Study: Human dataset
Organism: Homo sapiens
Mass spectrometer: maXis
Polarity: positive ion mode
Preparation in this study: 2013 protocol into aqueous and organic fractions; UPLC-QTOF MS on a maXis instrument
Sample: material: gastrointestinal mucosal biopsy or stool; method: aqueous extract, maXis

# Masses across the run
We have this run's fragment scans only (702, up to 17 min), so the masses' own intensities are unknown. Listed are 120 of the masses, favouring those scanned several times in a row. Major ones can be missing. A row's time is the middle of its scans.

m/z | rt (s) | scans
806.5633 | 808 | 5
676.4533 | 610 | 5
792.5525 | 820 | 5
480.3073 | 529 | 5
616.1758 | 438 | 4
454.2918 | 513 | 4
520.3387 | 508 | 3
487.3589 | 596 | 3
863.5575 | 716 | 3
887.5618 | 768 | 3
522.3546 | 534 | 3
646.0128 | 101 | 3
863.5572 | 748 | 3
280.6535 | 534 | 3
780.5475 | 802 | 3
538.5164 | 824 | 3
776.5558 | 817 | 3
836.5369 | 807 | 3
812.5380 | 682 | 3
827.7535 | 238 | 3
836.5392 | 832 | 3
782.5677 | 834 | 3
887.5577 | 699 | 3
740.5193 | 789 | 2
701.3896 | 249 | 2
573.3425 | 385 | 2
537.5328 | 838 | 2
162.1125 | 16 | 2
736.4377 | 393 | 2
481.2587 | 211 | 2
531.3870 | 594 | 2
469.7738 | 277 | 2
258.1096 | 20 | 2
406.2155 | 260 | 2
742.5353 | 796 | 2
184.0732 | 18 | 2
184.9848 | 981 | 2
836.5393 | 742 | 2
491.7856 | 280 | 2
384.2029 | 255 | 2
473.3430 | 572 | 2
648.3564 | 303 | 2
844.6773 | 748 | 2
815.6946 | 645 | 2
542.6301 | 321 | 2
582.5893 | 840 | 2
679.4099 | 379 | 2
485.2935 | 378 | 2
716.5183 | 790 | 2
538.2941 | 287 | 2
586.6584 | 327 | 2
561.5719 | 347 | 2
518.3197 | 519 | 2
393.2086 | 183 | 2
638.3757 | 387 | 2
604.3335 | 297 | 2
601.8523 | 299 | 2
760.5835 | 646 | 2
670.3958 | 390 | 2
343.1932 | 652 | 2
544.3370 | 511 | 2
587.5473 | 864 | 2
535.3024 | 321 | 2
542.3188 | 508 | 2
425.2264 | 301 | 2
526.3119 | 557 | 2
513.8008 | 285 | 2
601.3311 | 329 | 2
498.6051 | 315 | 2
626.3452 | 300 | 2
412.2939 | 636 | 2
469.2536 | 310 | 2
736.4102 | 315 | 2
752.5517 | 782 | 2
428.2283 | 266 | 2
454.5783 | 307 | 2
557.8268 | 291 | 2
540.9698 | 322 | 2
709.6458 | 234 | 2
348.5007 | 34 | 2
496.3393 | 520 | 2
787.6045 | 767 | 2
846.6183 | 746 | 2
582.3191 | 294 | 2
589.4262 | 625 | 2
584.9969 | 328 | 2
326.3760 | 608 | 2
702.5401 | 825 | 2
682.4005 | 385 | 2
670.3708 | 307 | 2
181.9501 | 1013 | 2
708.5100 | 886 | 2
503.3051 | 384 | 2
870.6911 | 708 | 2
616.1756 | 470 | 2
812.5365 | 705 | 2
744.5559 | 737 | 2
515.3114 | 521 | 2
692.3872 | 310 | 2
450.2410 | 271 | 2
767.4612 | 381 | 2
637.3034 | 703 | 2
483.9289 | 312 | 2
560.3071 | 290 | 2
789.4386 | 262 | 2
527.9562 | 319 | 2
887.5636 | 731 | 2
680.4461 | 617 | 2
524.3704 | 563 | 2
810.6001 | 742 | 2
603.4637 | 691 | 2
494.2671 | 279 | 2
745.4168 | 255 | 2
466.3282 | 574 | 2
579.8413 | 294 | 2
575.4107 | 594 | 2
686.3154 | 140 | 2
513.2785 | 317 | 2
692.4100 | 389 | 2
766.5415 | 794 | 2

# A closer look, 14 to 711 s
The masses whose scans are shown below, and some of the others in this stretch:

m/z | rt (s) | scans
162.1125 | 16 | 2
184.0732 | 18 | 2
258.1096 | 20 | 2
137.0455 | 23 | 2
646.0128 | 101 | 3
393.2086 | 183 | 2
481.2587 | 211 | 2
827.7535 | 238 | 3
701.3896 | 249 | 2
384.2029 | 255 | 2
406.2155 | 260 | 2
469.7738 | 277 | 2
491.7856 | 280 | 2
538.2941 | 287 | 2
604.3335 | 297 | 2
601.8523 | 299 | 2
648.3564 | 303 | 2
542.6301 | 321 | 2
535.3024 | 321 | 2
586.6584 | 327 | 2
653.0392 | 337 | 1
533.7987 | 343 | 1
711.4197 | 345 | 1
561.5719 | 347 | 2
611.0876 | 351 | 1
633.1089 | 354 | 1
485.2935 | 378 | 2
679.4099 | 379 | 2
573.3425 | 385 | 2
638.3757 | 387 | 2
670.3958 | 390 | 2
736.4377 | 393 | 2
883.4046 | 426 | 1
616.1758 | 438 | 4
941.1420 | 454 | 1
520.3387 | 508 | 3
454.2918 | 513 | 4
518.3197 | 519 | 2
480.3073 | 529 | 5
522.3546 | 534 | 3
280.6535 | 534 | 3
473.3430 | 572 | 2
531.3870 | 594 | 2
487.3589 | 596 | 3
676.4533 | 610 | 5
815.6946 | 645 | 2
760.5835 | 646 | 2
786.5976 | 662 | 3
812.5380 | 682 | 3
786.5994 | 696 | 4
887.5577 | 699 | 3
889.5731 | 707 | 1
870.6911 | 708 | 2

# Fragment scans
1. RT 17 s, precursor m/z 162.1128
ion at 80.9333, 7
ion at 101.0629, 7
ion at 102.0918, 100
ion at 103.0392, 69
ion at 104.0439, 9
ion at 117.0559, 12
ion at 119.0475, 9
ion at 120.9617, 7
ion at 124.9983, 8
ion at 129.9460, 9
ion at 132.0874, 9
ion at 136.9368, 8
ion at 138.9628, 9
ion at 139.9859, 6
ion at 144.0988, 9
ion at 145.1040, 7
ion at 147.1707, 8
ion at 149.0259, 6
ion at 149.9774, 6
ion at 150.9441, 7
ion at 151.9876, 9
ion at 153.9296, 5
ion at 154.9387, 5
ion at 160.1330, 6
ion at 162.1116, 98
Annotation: Composition C7H16NO3+; not identified further.
Peaks: 102.0918 = C5H12NO+ (loss of C2H4O2) | 103.0392 = C4H7O3+ (loss of C3H9N) | 162.1116 = precursor

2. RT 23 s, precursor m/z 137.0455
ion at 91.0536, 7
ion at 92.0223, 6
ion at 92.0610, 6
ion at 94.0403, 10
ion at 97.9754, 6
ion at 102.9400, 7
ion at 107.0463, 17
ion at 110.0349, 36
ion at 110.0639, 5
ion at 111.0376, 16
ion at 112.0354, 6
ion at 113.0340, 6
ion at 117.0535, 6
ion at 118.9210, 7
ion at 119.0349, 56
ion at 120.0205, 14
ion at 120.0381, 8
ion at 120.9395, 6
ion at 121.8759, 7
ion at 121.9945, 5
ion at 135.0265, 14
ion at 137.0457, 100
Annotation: C5H5N4O+; most likely C5H4N4O as [M+H]+. No structure assigned.

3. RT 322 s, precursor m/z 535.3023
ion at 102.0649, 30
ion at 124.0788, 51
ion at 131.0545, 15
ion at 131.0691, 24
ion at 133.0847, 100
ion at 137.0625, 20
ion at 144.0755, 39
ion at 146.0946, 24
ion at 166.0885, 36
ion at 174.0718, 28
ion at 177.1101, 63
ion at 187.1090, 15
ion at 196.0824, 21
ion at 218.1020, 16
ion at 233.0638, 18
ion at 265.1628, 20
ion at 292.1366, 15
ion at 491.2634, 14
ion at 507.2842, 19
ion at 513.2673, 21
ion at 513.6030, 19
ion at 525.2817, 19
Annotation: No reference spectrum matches. No confident formula. Fragments with one fitting formula: 144.0755 C5H10N3O2+, 102.0649 C3H8N3O+.

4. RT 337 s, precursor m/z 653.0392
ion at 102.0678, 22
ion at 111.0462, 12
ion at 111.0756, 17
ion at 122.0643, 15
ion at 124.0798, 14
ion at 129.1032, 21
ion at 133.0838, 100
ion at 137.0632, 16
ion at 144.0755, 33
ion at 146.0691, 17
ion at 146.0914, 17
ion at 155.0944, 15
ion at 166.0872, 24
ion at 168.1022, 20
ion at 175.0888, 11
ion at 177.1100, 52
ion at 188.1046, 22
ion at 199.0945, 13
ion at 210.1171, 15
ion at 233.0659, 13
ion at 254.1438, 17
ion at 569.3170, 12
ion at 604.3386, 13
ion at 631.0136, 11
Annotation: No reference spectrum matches. No confident formula. Fragments with one fitting formula: 144.0755 C5H10N3O2+, 129.1032 C6H13N2O+.

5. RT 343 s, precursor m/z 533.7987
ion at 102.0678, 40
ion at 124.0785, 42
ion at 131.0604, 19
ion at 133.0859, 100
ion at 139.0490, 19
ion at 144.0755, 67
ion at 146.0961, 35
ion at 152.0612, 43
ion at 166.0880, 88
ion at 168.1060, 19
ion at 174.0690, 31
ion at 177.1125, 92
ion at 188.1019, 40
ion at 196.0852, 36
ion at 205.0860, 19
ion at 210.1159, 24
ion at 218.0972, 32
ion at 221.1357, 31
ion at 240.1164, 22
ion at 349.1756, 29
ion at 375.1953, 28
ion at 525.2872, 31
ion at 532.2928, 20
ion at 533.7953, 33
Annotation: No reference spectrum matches. No confident formula. Fragments with one fitting formula: 146.0961 C10H12N+, 144.0755 C5H10N3O2+.

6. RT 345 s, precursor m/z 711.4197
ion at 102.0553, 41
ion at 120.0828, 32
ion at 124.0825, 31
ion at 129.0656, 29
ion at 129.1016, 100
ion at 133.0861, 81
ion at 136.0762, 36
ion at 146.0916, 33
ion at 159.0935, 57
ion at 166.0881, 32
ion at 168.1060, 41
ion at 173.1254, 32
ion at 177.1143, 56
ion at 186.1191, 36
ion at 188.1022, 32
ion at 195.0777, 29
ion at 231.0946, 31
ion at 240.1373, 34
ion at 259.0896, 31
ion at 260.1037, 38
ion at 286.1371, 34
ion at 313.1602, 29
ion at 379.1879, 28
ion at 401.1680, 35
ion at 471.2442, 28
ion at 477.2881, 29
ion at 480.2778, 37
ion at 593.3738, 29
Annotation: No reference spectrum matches. No confident formula. Fragments with one fitting formula: 136.0762 C8H10NO+, 102.0553 C4H8NO2+. Possible markers: 136.0762 (tyrosine immonium).

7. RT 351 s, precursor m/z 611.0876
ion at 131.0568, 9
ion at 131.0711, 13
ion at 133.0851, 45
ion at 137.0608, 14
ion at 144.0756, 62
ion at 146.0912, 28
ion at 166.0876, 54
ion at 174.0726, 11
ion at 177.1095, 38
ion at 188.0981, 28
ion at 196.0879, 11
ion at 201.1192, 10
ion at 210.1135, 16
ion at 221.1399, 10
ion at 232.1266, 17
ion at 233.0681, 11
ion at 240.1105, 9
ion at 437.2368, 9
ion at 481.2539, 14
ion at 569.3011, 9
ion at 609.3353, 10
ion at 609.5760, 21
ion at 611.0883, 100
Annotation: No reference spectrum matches. No confident formula. Fragments with one fitting formula: 146.0912 C5H12N3O2+, 144.0756 C5H10N3O2+.

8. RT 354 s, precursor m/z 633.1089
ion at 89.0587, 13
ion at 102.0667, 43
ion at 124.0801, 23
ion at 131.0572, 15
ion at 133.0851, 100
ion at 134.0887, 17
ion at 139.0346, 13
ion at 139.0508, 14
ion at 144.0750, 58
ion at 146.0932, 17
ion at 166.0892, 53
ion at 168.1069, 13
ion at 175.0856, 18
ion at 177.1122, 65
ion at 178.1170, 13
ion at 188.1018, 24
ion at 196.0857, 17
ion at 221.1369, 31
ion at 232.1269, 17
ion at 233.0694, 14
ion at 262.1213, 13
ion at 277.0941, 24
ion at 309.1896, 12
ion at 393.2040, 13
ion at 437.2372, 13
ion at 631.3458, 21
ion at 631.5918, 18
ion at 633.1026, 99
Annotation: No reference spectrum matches. No confident formula. Fragments with one fitting formula: 144.0750 C5H10N3O2+, 89.0587 C4H9O2+.

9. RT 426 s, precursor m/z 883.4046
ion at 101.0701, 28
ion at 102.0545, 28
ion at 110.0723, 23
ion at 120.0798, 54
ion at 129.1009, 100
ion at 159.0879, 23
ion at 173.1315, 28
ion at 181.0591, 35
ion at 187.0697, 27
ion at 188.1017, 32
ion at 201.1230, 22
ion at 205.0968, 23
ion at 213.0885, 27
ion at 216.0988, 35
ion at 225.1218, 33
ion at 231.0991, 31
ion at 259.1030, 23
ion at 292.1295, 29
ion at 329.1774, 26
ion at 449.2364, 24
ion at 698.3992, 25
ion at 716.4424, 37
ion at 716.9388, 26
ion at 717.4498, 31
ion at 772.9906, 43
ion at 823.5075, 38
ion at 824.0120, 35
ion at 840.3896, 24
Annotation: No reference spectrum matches. No confident formula. Fragments with one fitting formula: 102.0545 C4H8NO2+, 101.0701 C4H9N2O+.

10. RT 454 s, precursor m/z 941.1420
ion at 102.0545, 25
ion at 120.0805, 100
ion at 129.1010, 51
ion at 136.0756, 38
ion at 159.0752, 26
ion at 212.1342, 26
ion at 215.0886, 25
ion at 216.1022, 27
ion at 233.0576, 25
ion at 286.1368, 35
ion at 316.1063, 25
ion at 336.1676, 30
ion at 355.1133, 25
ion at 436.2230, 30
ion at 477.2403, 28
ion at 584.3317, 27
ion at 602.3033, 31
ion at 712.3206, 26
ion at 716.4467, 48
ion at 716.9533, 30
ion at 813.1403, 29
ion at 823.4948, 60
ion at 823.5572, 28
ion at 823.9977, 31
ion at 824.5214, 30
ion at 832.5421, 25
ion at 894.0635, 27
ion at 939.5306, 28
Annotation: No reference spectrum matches. No confident formula. Fragments with one fitting formula: 120.0805 C8H10N+, 102.0545 C4H8NO2+. Possible markers: 120.0805 (phenylalanine immonium).

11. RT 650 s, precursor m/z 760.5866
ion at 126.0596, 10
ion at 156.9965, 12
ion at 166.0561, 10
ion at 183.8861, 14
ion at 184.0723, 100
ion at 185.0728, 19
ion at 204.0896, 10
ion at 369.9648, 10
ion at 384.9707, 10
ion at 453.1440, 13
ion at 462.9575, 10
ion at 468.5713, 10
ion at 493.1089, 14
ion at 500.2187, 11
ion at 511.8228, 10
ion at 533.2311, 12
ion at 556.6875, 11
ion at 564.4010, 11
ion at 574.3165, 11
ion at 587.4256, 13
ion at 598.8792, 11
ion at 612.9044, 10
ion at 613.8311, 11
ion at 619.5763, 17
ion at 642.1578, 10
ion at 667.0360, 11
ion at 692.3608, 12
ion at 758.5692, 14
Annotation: Fragments are those of a phosphatidylcholine. Mass fits PC 34:1, C42H82NO8P, as [M+H]+. Sum composition; the individual chains are not resolved.
Peaks: 184.0723 = C5H15NO4P+ | 564.4010 = C29H59NO7P+ | 619.5763 = C37H80O4P+

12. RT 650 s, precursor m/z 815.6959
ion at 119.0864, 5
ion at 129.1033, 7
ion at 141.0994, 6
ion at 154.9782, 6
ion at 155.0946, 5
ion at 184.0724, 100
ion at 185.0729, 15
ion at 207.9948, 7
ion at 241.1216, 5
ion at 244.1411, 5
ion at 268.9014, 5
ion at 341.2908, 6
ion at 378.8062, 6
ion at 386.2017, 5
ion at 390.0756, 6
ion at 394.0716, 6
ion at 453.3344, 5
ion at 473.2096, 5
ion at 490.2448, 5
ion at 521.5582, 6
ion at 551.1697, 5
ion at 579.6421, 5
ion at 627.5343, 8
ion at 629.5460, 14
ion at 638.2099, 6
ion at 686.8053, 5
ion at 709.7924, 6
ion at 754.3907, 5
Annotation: [M+H]+ of SM 42:1;O2, C47H95N2O6P (rule-based lipid annotation). Sum composition; the individual chains are not resolved.
Peaks: 119.0864 = C9H11+ | 184.0724 = C5H15NO4P+ | 241.1216 = C16H17O2+ | 453.3344 = C23H50O6P+ | 579.6421 = C40H83O+

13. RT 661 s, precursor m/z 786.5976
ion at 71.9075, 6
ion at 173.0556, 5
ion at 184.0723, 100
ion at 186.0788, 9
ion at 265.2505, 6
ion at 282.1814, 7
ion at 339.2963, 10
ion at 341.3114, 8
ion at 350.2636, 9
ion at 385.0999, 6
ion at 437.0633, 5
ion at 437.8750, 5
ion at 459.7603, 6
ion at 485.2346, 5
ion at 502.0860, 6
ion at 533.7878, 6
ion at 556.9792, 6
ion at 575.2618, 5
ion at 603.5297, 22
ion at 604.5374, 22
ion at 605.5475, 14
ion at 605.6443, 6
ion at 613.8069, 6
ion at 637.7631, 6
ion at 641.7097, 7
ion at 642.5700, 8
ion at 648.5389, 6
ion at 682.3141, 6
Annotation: PC 36:2, C44H84NO8P, [M+H]+; phosphatidylcholine by its class-specific fragments. Sum composition; the individual chains are not resolved.
Peaks: 173.0556 = C4H14O5P+ | 184.0723 = C5H15NO4P+ | 265.2505 = C18H33O+ | 282.1814 = C12H29NO4P+ | 604.5374 = C35H75NO4P+ | 605.5475 = C39H73O4+

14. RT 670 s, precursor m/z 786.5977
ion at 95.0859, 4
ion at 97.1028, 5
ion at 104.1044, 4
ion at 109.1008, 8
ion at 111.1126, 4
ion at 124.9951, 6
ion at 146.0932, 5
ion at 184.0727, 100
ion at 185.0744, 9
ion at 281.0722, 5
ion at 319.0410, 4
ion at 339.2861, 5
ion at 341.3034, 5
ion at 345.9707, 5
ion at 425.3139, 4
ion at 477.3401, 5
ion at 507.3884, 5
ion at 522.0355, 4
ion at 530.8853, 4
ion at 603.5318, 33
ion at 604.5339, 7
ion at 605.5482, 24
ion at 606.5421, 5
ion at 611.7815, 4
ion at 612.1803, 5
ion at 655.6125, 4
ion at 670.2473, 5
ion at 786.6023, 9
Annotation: phosphatidylcholine; PC 36:2; C44H84NO8P; [M+H]+.
Peaks: 95.0859 = C7H11+ | 109.1008 = C8H13+ | 184.0727 = C5H15NO4P+ | 339.2861 = C21H39O3+ | 341.3034 = C21H41O3+ | 425.3139 = C25H46O3P+ | 603.5318 = C39H71O4+ | 605.5482 = C39H73O4+ | 606.5421 = C38H72NO4+ | 655.6125 = C41H84O3P+ | 786.6023 = precursor

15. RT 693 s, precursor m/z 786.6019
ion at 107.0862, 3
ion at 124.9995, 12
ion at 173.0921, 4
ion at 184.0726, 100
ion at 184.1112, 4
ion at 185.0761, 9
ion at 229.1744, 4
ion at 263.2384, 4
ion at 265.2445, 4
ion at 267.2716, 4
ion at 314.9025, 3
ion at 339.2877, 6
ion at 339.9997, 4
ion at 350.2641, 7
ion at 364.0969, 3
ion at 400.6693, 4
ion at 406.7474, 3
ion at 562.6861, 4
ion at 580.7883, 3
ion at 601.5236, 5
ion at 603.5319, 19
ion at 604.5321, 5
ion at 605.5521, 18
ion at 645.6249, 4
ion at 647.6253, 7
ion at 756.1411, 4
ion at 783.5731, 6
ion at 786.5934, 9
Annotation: Level 3: PC 36:2 | C44H84NO8P | [M+H]+. Only the total of carbons and double bonds is known.
Peaks: 124.9995 = C2H6O4P+ | 184.0726 = C5H15NO4P+ | 339.2877 = C21H39O3+ | 603.5319 = C39H71O4+ | 786.5934 = precursor

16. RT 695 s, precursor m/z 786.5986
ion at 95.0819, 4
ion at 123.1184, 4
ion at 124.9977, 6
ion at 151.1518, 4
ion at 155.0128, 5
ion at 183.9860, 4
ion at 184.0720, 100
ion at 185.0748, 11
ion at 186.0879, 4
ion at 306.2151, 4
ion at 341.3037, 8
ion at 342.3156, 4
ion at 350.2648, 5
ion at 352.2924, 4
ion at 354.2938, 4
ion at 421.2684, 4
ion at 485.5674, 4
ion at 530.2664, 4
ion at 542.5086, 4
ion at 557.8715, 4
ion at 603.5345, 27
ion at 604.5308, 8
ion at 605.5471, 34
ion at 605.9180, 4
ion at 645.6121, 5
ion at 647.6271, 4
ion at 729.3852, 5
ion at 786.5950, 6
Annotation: Lipid: PC 36:2 (C44H84NO8P, [M+H]+).
Peaks: 184.0720 = C5H15NO4P+ | 186.0879 = C5H17NO4P+ | 341.3037 = C21H41O3+ | 421.2684 = C21H42O6P+ | 603.5345 = C39H71O4+ | 604.5308 = C38H70NO4+ | 605.5471 = C39H73O4+ | 786.5950 = precursor

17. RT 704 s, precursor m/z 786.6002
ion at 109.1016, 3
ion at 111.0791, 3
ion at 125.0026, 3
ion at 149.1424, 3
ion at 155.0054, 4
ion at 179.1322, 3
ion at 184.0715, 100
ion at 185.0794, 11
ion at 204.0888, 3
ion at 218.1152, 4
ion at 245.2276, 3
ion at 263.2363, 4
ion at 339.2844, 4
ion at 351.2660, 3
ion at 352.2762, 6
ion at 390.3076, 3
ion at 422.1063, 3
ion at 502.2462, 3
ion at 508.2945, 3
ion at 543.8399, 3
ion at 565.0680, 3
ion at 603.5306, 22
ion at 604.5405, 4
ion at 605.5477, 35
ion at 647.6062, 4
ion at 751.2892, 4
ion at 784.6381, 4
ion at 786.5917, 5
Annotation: PC 36:2, C44H84NO8P, [M+H]+; phosphatidylcholine by its class-specific fragments. Only the total of carbons and double bonds is known.
Peaks: 184.0715 = C5H15NO4P+ | 185.0794 = C9H13O4+ | 263.2363 = C18H31O+ | 603.5306 = C39H71O4+ | 605.5477 = C39H73O4+ | 786.5917 = precursor

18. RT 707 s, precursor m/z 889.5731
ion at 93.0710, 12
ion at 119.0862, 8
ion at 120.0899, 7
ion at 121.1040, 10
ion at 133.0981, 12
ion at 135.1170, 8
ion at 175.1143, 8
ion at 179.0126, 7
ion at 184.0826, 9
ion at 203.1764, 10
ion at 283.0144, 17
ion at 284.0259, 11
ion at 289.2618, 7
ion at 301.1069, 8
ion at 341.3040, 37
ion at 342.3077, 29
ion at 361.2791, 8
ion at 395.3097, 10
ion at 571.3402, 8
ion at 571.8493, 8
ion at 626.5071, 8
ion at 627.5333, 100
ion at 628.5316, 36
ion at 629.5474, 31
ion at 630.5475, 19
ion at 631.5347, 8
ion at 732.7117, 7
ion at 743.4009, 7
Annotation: Probably PI 38:3, C47H85O13P, as [M+H]+.
Peaks: 93.0710 = C7H9+ | 119.0862 = C9H11+ | 135.1170 = C10H15+ | 283.0144 = C15H8O4P+ | 301.1069 = C17H17O5+ | 341.3040 = C21H41O3+ | 571.3402 = C30H52O8P+ | 627.5333 = C41H71O4+ | 629.5474 = C41H73O4+

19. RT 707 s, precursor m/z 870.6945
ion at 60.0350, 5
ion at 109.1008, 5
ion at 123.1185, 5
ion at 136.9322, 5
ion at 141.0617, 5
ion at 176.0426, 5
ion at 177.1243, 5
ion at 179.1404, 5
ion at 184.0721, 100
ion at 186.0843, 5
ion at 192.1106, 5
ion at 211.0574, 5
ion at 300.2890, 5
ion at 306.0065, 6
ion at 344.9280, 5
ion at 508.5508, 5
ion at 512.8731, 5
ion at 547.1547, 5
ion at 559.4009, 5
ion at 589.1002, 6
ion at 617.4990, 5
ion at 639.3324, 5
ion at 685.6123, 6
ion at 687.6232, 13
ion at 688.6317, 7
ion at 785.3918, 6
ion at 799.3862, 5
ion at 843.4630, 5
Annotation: phosphatidylcholine; PC 42:2; C50H96NO8P; [M+H]+. Only the total of carbons and double bonds is known.
Peaks: 109.1008 = C8H13+ | 184.0721 = C5H15NO4P+ | 300.2890 = C18H38NO2+ | 685.6123 = C45H81O4+

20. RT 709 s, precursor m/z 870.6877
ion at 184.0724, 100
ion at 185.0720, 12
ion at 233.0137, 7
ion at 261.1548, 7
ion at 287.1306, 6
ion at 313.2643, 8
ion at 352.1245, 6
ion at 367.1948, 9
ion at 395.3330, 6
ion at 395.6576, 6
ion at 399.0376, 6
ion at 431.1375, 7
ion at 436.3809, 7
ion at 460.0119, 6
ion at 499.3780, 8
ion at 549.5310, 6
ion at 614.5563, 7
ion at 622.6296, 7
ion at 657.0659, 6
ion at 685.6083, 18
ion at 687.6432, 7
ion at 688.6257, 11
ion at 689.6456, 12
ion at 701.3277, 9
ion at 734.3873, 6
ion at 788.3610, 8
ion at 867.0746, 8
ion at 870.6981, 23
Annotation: phosphatidylcholine; PC 42:2; C50H96NO8P; [M+H]+. Sum composition; the individual chains are not resolved.
Peaks: 184.0724 = C5H15NO4P+ | 395.3330 = C28H43O+ | 622.6296 = C44H80N+ | 685.6083 = C45H81O4+ | 689.6456 = C45H85O4+ | 870.6981 = precursor

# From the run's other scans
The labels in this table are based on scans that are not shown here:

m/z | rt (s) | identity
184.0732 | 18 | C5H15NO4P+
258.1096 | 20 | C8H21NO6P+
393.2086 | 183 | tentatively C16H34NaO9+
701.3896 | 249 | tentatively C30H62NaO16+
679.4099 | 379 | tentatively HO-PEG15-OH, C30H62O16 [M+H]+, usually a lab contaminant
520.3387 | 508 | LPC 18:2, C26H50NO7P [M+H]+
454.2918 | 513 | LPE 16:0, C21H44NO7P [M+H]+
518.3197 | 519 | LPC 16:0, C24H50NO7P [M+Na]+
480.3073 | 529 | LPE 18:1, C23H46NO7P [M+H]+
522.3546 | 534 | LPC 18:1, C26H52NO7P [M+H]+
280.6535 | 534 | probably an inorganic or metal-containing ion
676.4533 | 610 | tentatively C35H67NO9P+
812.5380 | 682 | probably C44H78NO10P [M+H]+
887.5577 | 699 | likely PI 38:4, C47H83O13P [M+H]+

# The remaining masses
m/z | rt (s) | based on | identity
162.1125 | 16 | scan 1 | C7H16NO3+
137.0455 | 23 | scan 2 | probably C5H4N4O [M+H]+
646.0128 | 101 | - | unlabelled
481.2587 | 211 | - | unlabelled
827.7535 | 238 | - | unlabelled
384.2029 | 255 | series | probably an ethoxylated polymer, one of a series with steps of C2H4O
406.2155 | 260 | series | probably an ethoxylated polymer, one of a series with steps of C2H4O
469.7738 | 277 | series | probably an ethoxylated polymer, one of a series with steps of C2H4O
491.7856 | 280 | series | probably an ethoxylated polymer, one of a series with steps of C2H4O
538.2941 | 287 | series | probably an ethoxylated polymer, one of a series with steps of C2H4O
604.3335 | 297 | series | probably an ethoxylated polymer, one of a series with steps of C2H4O
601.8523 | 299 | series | probably an ethoxylated polymer, one of a series with steps of C2H4O
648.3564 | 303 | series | probably an ethoxylated polymer, one of a series with steps of C2H4O
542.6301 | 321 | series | probably an ethoxylated polymer, one of a series with steps of C2H4O
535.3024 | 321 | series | probably an ethoxylated polymer, one of a series with steps of C2H4O
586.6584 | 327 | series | probably an ethoxylated polymer, one of a series with steps of C2H4O
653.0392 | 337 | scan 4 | unlabelled
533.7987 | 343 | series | probably an ethoxylated polymer, one of a series with steps of C2H4O
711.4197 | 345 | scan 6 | unlabelled
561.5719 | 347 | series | probably an ethoxylated polymer, one of a series with steps of C2H4O
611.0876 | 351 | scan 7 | unlabelled
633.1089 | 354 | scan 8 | unlabelled
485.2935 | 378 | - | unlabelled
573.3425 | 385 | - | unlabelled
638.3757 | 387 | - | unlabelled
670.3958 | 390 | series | probably an ethoxylated polymer, one of a series with steps of C2H4O
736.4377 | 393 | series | probably an ethoxylated polymer, one of a series with steps of C2H4O
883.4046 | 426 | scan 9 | unlabelled
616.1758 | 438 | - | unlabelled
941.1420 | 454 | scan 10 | unlabelled
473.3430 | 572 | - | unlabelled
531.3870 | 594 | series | probably an ethoxylated polymer, one of a series with steps of C2H4O
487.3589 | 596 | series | probably an ethoxylated polymer, one of a series with steps of C2H4O
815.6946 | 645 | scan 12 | SM 42:1;O2, C47H95N2O6P [M+H]+
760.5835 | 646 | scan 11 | PC 34:1, C42H82NO8P [M+H]+
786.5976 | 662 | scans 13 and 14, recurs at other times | PC 36:2, C44H84NO8P [M+H]+ (perhaps background, or a peak's tail)
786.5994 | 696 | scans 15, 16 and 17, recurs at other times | PC 36:2, C44H84NO8P [M+H]+ (perhaps background, or a peak's tail)
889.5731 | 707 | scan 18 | likely PI 38:3, C47H85O13P [M+H]+
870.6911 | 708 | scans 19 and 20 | PC 42:2, C50H96NO8P [M+H]+